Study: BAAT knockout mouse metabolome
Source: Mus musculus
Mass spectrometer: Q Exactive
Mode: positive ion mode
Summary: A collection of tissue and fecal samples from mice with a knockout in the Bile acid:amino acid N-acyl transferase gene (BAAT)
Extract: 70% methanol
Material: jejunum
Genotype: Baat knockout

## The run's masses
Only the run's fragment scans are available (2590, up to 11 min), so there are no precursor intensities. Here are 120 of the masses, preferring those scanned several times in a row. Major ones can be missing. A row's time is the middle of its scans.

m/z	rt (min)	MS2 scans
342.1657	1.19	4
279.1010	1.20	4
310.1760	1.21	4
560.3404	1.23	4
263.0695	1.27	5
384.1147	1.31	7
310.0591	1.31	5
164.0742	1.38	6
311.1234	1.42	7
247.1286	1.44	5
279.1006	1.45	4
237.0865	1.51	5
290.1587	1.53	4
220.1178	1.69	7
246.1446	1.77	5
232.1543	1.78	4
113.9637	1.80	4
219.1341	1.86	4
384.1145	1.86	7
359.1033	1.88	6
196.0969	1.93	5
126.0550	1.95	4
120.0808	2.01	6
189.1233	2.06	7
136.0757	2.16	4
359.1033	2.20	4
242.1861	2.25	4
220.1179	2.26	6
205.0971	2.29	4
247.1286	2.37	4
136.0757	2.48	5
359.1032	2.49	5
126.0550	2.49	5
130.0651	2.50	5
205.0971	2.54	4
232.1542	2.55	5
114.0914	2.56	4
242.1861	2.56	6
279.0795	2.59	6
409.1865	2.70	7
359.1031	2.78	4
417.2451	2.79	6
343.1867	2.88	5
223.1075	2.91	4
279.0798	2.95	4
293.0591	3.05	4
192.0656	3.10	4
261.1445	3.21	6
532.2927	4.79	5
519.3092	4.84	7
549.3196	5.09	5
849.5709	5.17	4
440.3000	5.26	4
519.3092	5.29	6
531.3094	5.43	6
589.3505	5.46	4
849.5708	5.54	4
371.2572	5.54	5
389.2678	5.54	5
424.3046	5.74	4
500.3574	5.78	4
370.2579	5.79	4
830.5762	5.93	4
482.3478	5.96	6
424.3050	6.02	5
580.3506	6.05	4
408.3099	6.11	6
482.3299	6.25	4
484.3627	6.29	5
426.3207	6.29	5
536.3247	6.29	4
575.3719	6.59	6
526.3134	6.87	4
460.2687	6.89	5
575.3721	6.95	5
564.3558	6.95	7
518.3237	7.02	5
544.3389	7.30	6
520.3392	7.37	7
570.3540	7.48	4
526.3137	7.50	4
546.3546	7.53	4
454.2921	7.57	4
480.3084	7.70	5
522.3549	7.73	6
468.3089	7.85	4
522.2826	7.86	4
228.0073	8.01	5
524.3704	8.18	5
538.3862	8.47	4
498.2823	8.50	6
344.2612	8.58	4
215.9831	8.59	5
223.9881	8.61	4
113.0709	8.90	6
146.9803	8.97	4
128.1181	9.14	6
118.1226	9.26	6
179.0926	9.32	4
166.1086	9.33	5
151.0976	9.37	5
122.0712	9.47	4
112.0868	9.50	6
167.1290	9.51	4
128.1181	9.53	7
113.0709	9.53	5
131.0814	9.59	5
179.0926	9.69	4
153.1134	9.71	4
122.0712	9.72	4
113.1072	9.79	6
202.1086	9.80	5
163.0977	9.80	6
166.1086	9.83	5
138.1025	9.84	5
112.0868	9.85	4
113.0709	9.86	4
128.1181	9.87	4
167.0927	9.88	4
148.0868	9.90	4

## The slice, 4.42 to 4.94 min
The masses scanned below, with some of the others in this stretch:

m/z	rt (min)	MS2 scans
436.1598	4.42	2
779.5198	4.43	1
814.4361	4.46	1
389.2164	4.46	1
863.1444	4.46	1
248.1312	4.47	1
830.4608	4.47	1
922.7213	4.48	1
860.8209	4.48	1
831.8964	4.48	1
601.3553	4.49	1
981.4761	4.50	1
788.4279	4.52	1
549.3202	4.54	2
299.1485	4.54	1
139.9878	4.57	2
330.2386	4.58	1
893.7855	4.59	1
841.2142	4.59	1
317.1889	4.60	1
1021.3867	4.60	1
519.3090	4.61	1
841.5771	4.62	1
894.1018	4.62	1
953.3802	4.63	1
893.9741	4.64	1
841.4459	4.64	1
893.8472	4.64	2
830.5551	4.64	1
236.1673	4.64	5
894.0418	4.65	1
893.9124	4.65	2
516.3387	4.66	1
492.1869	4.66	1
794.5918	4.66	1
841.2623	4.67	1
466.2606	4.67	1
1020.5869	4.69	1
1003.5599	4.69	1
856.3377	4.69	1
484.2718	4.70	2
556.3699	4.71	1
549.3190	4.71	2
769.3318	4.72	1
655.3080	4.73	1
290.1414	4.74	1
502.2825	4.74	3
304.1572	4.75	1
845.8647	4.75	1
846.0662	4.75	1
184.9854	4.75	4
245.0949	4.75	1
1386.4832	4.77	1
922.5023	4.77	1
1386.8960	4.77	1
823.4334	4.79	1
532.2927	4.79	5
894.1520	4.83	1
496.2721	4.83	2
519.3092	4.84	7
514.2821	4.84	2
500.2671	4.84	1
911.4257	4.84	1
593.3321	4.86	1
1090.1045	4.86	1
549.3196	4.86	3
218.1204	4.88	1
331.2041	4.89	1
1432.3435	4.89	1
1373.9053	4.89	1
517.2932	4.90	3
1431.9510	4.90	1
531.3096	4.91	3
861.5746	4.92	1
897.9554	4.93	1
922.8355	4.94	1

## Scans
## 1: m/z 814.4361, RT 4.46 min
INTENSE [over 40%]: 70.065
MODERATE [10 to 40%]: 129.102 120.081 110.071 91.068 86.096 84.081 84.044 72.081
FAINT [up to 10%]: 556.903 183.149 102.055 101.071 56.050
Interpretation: Low-mass fragments fit 110.071 C5H8N3+, 86.096 C5H12N+, 84.081 C5H10N+, 84.044 C4H6NO+, 70.065 C4H8N+.

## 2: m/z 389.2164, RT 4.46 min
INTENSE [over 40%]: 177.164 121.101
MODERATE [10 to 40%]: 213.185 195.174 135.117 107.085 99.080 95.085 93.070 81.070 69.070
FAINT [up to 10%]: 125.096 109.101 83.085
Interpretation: Precursor loses C6H8O6 to 213.185. Assigned ions: 177.164 C13H21+, 121.101 C9H13+, 107.085 C8H11+. C19H33O8+; most likely C19H32O8 as [M+H]+. No structure assigned. Confidence 0.86.

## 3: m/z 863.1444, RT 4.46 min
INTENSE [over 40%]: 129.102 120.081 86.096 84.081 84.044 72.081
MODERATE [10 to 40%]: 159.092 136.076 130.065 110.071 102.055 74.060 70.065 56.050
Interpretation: Low-mass fragments fit 129.102 C6H13N2O+, 120.081 C8H10N+, 84.081 C5H10N+, 84.044 C4H6NO+, 72.081 C4H10N+.

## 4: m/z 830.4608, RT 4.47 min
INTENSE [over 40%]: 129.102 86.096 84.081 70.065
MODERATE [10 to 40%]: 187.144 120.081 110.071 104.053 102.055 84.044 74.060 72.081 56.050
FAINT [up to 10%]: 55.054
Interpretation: C36H64N9O13+; most likely C36H63N9O13 as [M+H]+. No structure assigned. This scan alone may not settle the call. Confidence 0.71.

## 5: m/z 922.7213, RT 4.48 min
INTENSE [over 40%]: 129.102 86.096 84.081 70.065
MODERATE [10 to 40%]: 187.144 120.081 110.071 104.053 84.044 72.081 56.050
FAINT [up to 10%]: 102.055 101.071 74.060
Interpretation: Low-mass fragments fit 129.102 C6H13N2O+, 86.096 C5H12N+, 84.081 C5H10N+, 84.044 C4H6NO+, 70.065 C4H8N+.

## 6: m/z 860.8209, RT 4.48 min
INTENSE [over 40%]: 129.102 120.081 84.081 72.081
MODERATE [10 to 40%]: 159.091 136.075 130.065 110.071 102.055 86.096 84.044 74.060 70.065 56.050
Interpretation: Low-mass fragments fit 129.102 C6H13N2O+, 120.081 C8H10N+, 86.096 C5H12N+, 84.081 C5H10N+, 72.081 C4H10N+.

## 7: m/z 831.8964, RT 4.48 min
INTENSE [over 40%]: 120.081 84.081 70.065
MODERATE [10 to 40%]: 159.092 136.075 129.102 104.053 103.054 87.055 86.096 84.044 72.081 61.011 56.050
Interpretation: Low-mass fragments fit 129.102 C6H13N2O+, 120.081 C8H10N+, 86.096 C5H12N+, 84.081 C5H10N+, 70.065 C4H8N+.

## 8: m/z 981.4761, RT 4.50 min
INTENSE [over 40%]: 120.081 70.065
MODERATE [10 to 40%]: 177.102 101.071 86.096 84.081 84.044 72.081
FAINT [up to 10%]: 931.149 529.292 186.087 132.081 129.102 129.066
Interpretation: Low-mass fragments fit 120.081 C8H10N+, 86.096 C5H12N+, 84.081 C5H10N+, 84.044 C4H6NO+, 70.065 C4H8N+.

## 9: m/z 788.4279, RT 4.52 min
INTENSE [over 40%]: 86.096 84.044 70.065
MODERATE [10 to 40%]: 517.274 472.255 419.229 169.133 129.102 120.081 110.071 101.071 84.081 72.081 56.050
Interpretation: Fragment formulas: 86.096 C5H12N+, 84.044 C4H6NO+, 70.065 C4H8N+. C37H58N9O10+; most likely C37H57N9O10 as [M+H]+. No structure assigned. Confidence 0.77.

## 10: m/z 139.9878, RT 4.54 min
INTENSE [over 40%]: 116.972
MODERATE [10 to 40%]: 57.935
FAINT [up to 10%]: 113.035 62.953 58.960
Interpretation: Reads as inorganic or metal-containing ion. Confidence 0.65.

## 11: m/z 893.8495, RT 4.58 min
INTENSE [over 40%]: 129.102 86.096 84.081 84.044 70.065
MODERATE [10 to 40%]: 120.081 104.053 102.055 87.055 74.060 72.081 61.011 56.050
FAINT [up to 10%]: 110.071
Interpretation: Low-mass fragments fit 129.102 C6H13N2O+, 86.096 C5H12N+, 84.081 C5H10N+, 84.044 C4H6NO+, 70.065 C4H8N+.

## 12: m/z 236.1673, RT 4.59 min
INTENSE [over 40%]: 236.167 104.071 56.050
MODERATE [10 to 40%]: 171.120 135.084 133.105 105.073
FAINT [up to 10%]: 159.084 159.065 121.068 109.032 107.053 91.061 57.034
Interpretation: Formula candidates: C11H26NO2S+ 0.80. The first would be C11H25NO2S as [M+H]+. Assuming C11H26NO2S+: assigned ions: 171.120 C10H19S+, 133.105 C7H17S+, 104.071 C4H10NO2+, 56.050 C3H6N+.

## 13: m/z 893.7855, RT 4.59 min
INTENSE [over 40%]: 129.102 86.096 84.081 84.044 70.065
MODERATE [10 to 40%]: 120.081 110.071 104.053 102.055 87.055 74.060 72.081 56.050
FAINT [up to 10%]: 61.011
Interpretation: Low-mass fragments fit 129.102 C6H13N2O+, 86.096 C5H12N+, 84.081 C5H10N+, 84.044 C4H6NO+, 70.065 C4H8N+.

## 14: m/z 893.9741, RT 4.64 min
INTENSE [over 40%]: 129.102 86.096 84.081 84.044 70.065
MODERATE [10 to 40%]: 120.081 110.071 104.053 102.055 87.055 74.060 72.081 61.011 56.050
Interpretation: Low-mass fragments fit 129.102 C6H13N2O+, 86.096 C5H12N+, 84.081 C5H10N+, 84.044 C4H6NO+, 70.065 C4H8N+.

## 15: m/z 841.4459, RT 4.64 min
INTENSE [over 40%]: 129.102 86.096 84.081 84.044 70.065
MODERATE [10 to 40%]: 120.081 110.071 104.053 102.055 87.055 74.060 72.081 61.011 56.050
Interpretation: Low-mass fragments fit 129.102 C6H13N2O+, 86.096 C5H12N+, 84.081 C5H10N+, 84.044 C4H6NO+, 70.065 C4H8N+.

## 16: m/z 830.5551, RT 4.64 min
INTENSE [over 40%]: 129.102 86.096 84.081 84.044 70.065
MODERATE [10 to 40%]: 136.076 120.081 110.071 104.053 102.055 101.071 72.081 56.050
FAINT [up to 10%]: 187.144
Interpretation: Low-mass fragments fit 129.102 C6H13N2O+, 86.096 C5H12N+, 84.081 C5H10N+, 84.044 C4H6NO+, 70.065 C4H8N+.

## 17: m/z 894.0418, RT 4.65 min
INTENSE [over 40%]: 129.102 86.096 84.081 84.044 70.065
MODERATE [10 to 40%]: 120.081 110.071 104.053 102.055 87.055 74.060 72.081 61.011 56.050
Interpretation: Low-mass fragments fit 129.102 C6H13N2O+, 86.096 C5H12N+, 84.081 C5H10N+, 84.044 C4H6NO+, 70.065 C4H8N+.

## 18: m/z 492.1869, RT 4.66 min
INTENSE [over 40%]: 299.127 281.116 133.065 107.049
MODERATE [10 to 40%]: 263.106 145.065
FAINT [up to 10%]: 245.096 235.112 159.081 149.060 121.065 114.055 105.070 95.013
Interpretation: Peaks explained: 299.127 C18H19O4+, 281.116 C18H17O3+, 133.065 C9H9O+, 107.049 C7H7O+. Tentatively Enterolactone 3''-glucuronide, O=C1OCC(Cc2cccc(OC3OC(C(=O)O)C(O)C(O)C3O)c2)C1Cc1cccc(O)c1 or a related isomer (C24H26O10, [M+NH4]+). Confidence 0.52. Class: Lignan glycosides.
Candidates for C24H26O10 [M+NH4]+, with the chance of each: Enterolactone 3''-glucuronide, O=C1OCC(Cc2cccc(OC3OC(C(=O)O)C(O)C(O)C3O)c2)C1Cc1cccc(O)c1 26%; Enterolactone 3'-glucuronide, O=C1OCC(Cc2cccc(O)c2)C1Cc1cccc(OC2OC(C(=O)O)C(O)C(O)C2O)c1 24%; other 50%

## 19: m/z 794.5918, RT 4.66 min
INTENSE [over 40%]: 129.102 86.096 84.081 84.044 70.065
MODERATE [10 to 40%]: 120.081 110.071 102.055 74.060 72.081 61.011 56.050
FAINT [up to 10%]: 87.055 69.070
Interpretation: Low-mass fragments fit 129.102 C6H13N2O+, 86.096 C5H12N+, 84.081 C5H10N+, 84.044 C4H6NO+, 70.065 C4H8N+.

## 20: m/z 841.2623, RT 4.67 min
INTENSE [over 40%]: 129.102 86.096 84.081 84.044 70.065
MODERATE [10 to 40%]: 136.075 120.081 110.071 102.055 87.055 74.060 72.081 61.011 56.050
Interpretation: Low-mass fragments fit 129.102 C6H13N2O+, 86.096 C5H12N+, 84.081 C5H10N+, 84.044 C4H6NO+, 70.065 C4H8N+.

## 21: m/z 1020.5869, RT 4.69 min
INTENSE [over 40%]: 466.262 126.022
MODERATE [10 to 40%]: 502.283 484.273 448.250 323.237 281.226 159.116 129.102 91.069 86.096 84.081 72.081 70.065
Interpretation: C50H90N3O14S2+; most likely C25H43NO7S as [2M+NH4]+. No structure assigned. This ion alone may not settle the call. Confidence 0.87.

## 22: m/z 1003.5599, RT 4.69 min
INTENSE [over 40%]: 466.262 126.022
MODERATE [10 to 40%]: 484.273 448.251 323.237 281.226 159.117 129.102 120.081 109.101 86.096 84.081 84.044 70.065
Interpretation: Comes out with scan 21, and together they fit one molecule, C25H43NO7S, as [2M+NH4]+ there and [2M+H]+ here. That would make the ion C50H87N2O14S2+.
Candidates for C25H43NO7S [2M+H]+, with the chance of each: CC(CC(=O)NCCS(=O)(=O)O)C1CCC2C3C(O)C(O)C4CC(O)CCC4(C)C3CCC12C (in silico) 17%; CC12CCC(O)CC1CC(O)C1C2CC(O)C2(C)C(CCCC(=O)NCCS(=O)(=O)O)CCC12 4%; other 79%

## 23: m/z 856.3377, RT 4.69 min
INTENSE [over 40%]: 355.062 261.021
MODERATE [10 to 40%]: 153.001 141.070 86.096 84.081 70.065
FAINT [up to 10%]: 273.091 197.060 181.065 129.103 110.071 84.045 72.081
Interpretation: Low-mass fragments fit 141.070 C11H9+, 129.103 C6H13N2O+, 86.096 C5H12N+, 84.081 C5H10N+, 70.065 C4H8N+.

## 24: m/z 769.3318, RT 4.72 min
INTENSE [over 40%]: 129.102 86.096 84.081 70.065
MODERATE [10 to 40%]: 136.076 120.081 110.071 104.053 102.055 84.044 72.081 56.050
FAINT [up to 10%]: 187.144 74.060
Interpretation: Low-mass fragments fit 129.102 C6H13N2O+, 86.096 C5H12N+, 84.081 C5H10N+, 84.044 C4H6NO+, 70.065 C4H8N+.

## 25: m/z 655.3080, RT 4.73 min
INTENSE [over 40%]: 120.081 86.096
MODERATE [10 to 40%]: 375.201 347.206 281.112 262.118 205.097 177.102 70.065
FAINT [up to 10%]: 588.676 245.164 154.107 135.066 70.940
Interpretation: Fragments: 262.118 C13H16N3O3+, 205.097 C11H13N2O2+, 177.102 C10H13N2O+, 120.081 C8H10N+, 86.096 C5H12N+, 70.065 C4H8N+. Tentatively CC(C)CC(NC(=O)CNC(=O)C(Cc1ccccc1)NC(=O)CN)C(=O)NC(Cc1ccccc1)C(=O)NC(CC(=O)O)C(=O)O or a related isomer (C32H42N6O9, [M+H]+). Confidence 0.52. Class: Polypeptides.
Candidates for C32H42N6O9 [M+H]+, with the chance of each: CC(C)CC(NC(=O)CNC(=O)C(Cc1ccccc1)NC(=O)CN)C(=O)NC(Cc1ccccc1)C(=O)NC(CC(=O)O)C(=O)O 35%; CCC(C)C(NC(=O)CNC(=O)C(Cc1ccccc1)NC(=O)CN)C(=O)NC(Cc1ccccc1)C(=O)NC(CC(=O)O)C(=O)O (in silico) 3%; other 62%

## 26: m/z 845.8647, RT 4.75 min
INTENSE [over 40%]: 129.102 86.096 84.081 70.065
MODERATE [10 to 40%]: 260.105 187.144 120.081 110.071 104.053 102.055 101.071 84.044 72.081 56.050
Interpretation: Low-mass fragments fit 129.102 C6H13N2O+, 86.096 C5H12N+, 84.081 C5H10N+, 84.044 C4H6NO+, 70.065 C4H8N+.

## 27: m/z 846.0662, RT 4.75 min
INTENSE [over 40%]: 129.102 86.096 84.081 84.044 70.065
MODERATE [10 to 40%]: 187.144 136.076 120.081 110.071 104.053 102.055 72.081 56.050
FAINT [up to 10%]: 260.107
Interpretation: Low-mass fragments fit 129.102 C6H13N2O+, 86.096 C5H12N+, 84.081 C5H10N+, 84.044 C4H6NO+, 70.065 C4H8N+.

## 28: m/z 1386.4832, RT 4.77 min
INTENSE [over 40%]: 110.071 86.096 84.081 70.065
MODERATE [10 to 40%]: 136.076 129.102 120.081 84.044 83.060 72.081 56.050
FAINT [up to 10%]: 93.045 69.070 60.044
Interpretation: Low-mass fragments fit 120.081 C8H10N+, 110.071 C5H8N3+, 86.096 C5H12N+, 84.081 C5H10N+, 70.065 C4H8N+.

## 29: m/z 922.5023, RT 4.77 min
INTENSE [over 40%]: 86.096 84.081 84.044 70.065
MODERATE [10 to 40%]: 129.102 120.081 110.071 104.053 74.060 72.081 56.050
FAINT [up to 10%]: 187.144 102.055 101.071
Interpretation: Low-mass fragments fit 129.102 C6H13N2O+, 86.096 C5H12N+, 84.081 C5H10N+, 84.044 C4H6NO+, 70.065 C4H8N+.

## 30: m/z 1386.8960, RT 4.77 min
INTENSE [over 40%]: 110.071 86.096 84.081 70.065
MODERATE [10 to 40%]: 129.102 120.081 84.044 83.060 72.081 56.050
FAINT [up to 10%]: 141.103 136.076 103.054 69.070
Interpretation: Low-mass fragments fit 120.081 C8H10N+, 110.071 C5H8N3+, 86.096 C5H12N+, 84.081 C5H10N+, 70.065 C4H8N+.

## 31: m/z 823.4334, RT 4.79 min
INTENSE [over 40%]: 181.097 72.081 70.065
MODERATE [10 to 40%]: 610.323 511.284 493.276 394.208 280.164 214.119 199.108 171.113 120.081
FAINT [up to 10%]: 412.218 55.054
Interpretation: Fragment formulas: 181.097 C9H13N2O2+, 72.081 C4H10N+, 70.065 C4H8N+. C41H59N8O10+; most likely C41H58N8O10 as [M+H]+. No structure assigned. Confidence 0.83.

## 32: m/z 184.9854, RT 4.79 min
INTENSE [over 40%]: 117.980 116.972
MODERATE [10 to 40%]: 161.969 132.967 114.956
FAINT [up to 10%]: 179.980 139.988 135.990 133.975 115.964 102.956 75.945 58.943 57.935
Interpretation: Reads as inorganic or metal-containing ion. Confidence 0.80.

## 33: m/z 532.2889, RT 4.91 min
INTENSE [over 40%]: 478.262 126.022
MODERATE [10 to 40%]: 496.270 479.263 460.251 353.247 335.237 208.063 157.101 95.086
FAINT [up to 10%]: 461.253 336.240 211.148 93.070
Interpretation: Low-mass fragments fit 157.101 C12H13+, 95.086 C7H11+, 93.070 C7H9+.

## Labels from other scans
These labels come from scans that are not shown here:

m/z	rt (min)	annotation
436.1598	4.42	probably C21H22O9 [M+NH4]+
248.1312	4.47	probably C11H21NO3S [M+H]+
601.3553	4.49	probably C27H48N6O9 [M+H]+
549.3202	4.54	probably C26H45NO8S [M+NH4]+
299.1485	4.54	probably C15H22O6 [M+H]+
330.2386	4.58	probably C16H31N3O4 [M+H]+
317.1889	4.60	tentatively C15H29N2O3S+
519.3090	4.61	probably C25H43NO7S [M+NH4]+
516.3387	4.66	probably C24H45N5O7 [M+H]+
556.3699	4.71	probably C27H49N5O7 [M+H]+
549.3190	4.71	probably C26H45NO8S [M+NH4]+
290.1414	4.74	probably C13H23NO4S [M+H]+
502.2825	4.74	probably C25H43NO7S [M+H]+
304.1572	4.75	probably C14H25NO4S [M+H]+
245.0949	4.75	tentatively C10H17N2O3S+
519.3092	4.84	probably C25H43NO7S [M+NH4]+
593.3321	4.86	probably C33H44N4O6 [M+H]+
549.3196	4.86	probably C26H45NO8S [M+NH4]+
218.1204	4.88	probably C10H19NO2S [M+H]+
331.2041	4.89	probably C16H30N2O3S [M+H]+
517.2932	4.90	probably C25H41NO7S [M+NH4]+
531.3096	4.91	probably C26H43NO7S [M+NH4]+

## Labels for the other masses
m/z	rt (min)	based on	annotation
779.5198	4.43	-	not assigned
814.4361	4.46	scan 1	not assigned
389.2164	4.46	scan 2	probably C19H32O8 [M+H]+
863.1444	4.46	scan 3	not assigned
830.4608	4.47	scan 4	probably C36H63N9O13 [M+H]+
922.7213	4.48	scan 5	not assigned
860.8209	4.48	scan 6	not assigned
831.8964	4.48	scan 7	not assigned
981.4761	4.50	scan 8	not assigned
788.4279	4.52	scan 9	probably C37H57N9O10 [M+H]+
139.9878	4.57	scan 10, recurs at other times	probably an inorganic or metal-containing ion (perhaps background, or a peak's tail)
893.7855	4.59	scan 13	not assigned
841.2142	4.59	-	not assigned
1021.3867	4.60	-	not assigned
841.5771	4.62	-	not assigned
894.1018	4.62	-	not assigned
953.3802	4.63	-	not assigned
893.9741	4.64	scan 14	not assigned
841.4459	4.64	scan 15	not assigned
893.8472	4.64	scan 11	not assigned
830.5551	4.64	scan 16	not assigned
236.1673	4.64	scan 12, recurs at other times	not assigned (perhaps background, or a peak's tail)
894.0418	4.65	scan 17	not assigned
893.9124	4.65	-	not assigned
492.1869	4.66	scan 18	tentatively Enterolactone 3''-glucuronide or an isomer, C24H26O10 [M+NH4]+
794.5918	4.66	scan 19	not assigned
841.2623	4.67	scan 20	not assigned
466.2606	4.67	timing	probably [M+H-2H2O]+ of the molecule that gives 502.2825 (C25H43NO7S)
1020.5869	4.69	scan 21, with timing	probably [2M+NH4]+ of the molecule that gives 502.2825 (C25H43NO7S)
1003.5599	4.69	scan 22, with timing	probably [2M+H]+ of the molecule that gives 502.2825 (C25H43NO7S)
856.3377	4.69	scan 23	not assigned
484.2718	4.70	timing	probably [M+H-H2O]+ of the molecule that gives 502.2825 (C25H43NO7S)
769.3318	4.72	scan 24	not assigned
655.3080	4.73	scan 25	tentatively CC(C)CC(NC(=O)CNC(=O)C(Cc1ccccc1)NC(=O)CN)C(=O)NC(Cc1ccccc1)C(=O)NC(CC(=O)O)C(=O)O or an isomer, C32H42N6O9 [M+H]+
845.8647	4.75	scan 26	not assigned
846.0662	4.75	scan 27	not assigned
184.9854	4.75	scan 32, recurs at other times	probably an inorganic or metal-containing ion (perhaps background, or a peak's tail)
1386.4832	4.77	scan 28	not assigned
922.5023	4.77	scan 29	not assigned
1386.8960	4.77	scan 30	not assigned
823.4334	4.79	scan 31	probably C41H58N8O10 [M+H]+
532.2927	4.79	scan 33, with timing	probably [M+H]+ of the molecule that gives 549.3190 (C26H45NO8S)
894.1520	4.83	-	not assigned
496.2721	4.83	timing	probably [M+H-2H2O]+ of the molecule that gives 549.3196 (C26H45NO8S)
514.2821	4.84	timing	probably [M+H-H2O]+ of the molecule that gives 549.3196 (C26H45NO8S)
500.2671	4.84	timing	probably [M+H]+ of the molecule that gives 517.2932 (C25H41NO7S)
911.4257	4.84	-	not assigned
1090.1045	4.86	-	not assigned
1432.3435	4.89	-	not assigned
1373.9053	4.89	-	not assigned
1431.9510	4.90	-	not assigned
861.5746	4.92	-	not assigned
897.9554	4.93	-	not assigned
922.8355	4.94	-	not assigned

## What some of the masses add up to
- At 4.71 min, 2 masses probably come from one molecule, C26H45NO8S: 549.3190 [M+NH4]+ and 532.2927 [M+H]+.
- At 4.74 min, 5 masses probably come from one molecule, C25H43NO7S: 502.2825 [M+H]+, 484.2718 [M+H-H2O]+, 466.2606 [M+H-2H2O]+, 1003.5599 [2M+H]+ and 1020.5869 [2M+NH4]+.
- At 4.86 min, 3 masses probably come from one molecule, C26H45NO8S: 549.3196 [M+NH4]+, 514.2821 [M+H-H2O]+ and 496.2721 [M+H-2H2O]+.
- At 4.90 min, 2 masses probably come from one molecule, C25H41NO7S: 517.2932 [M+NH4]+ and 500.2671 [M+H]+.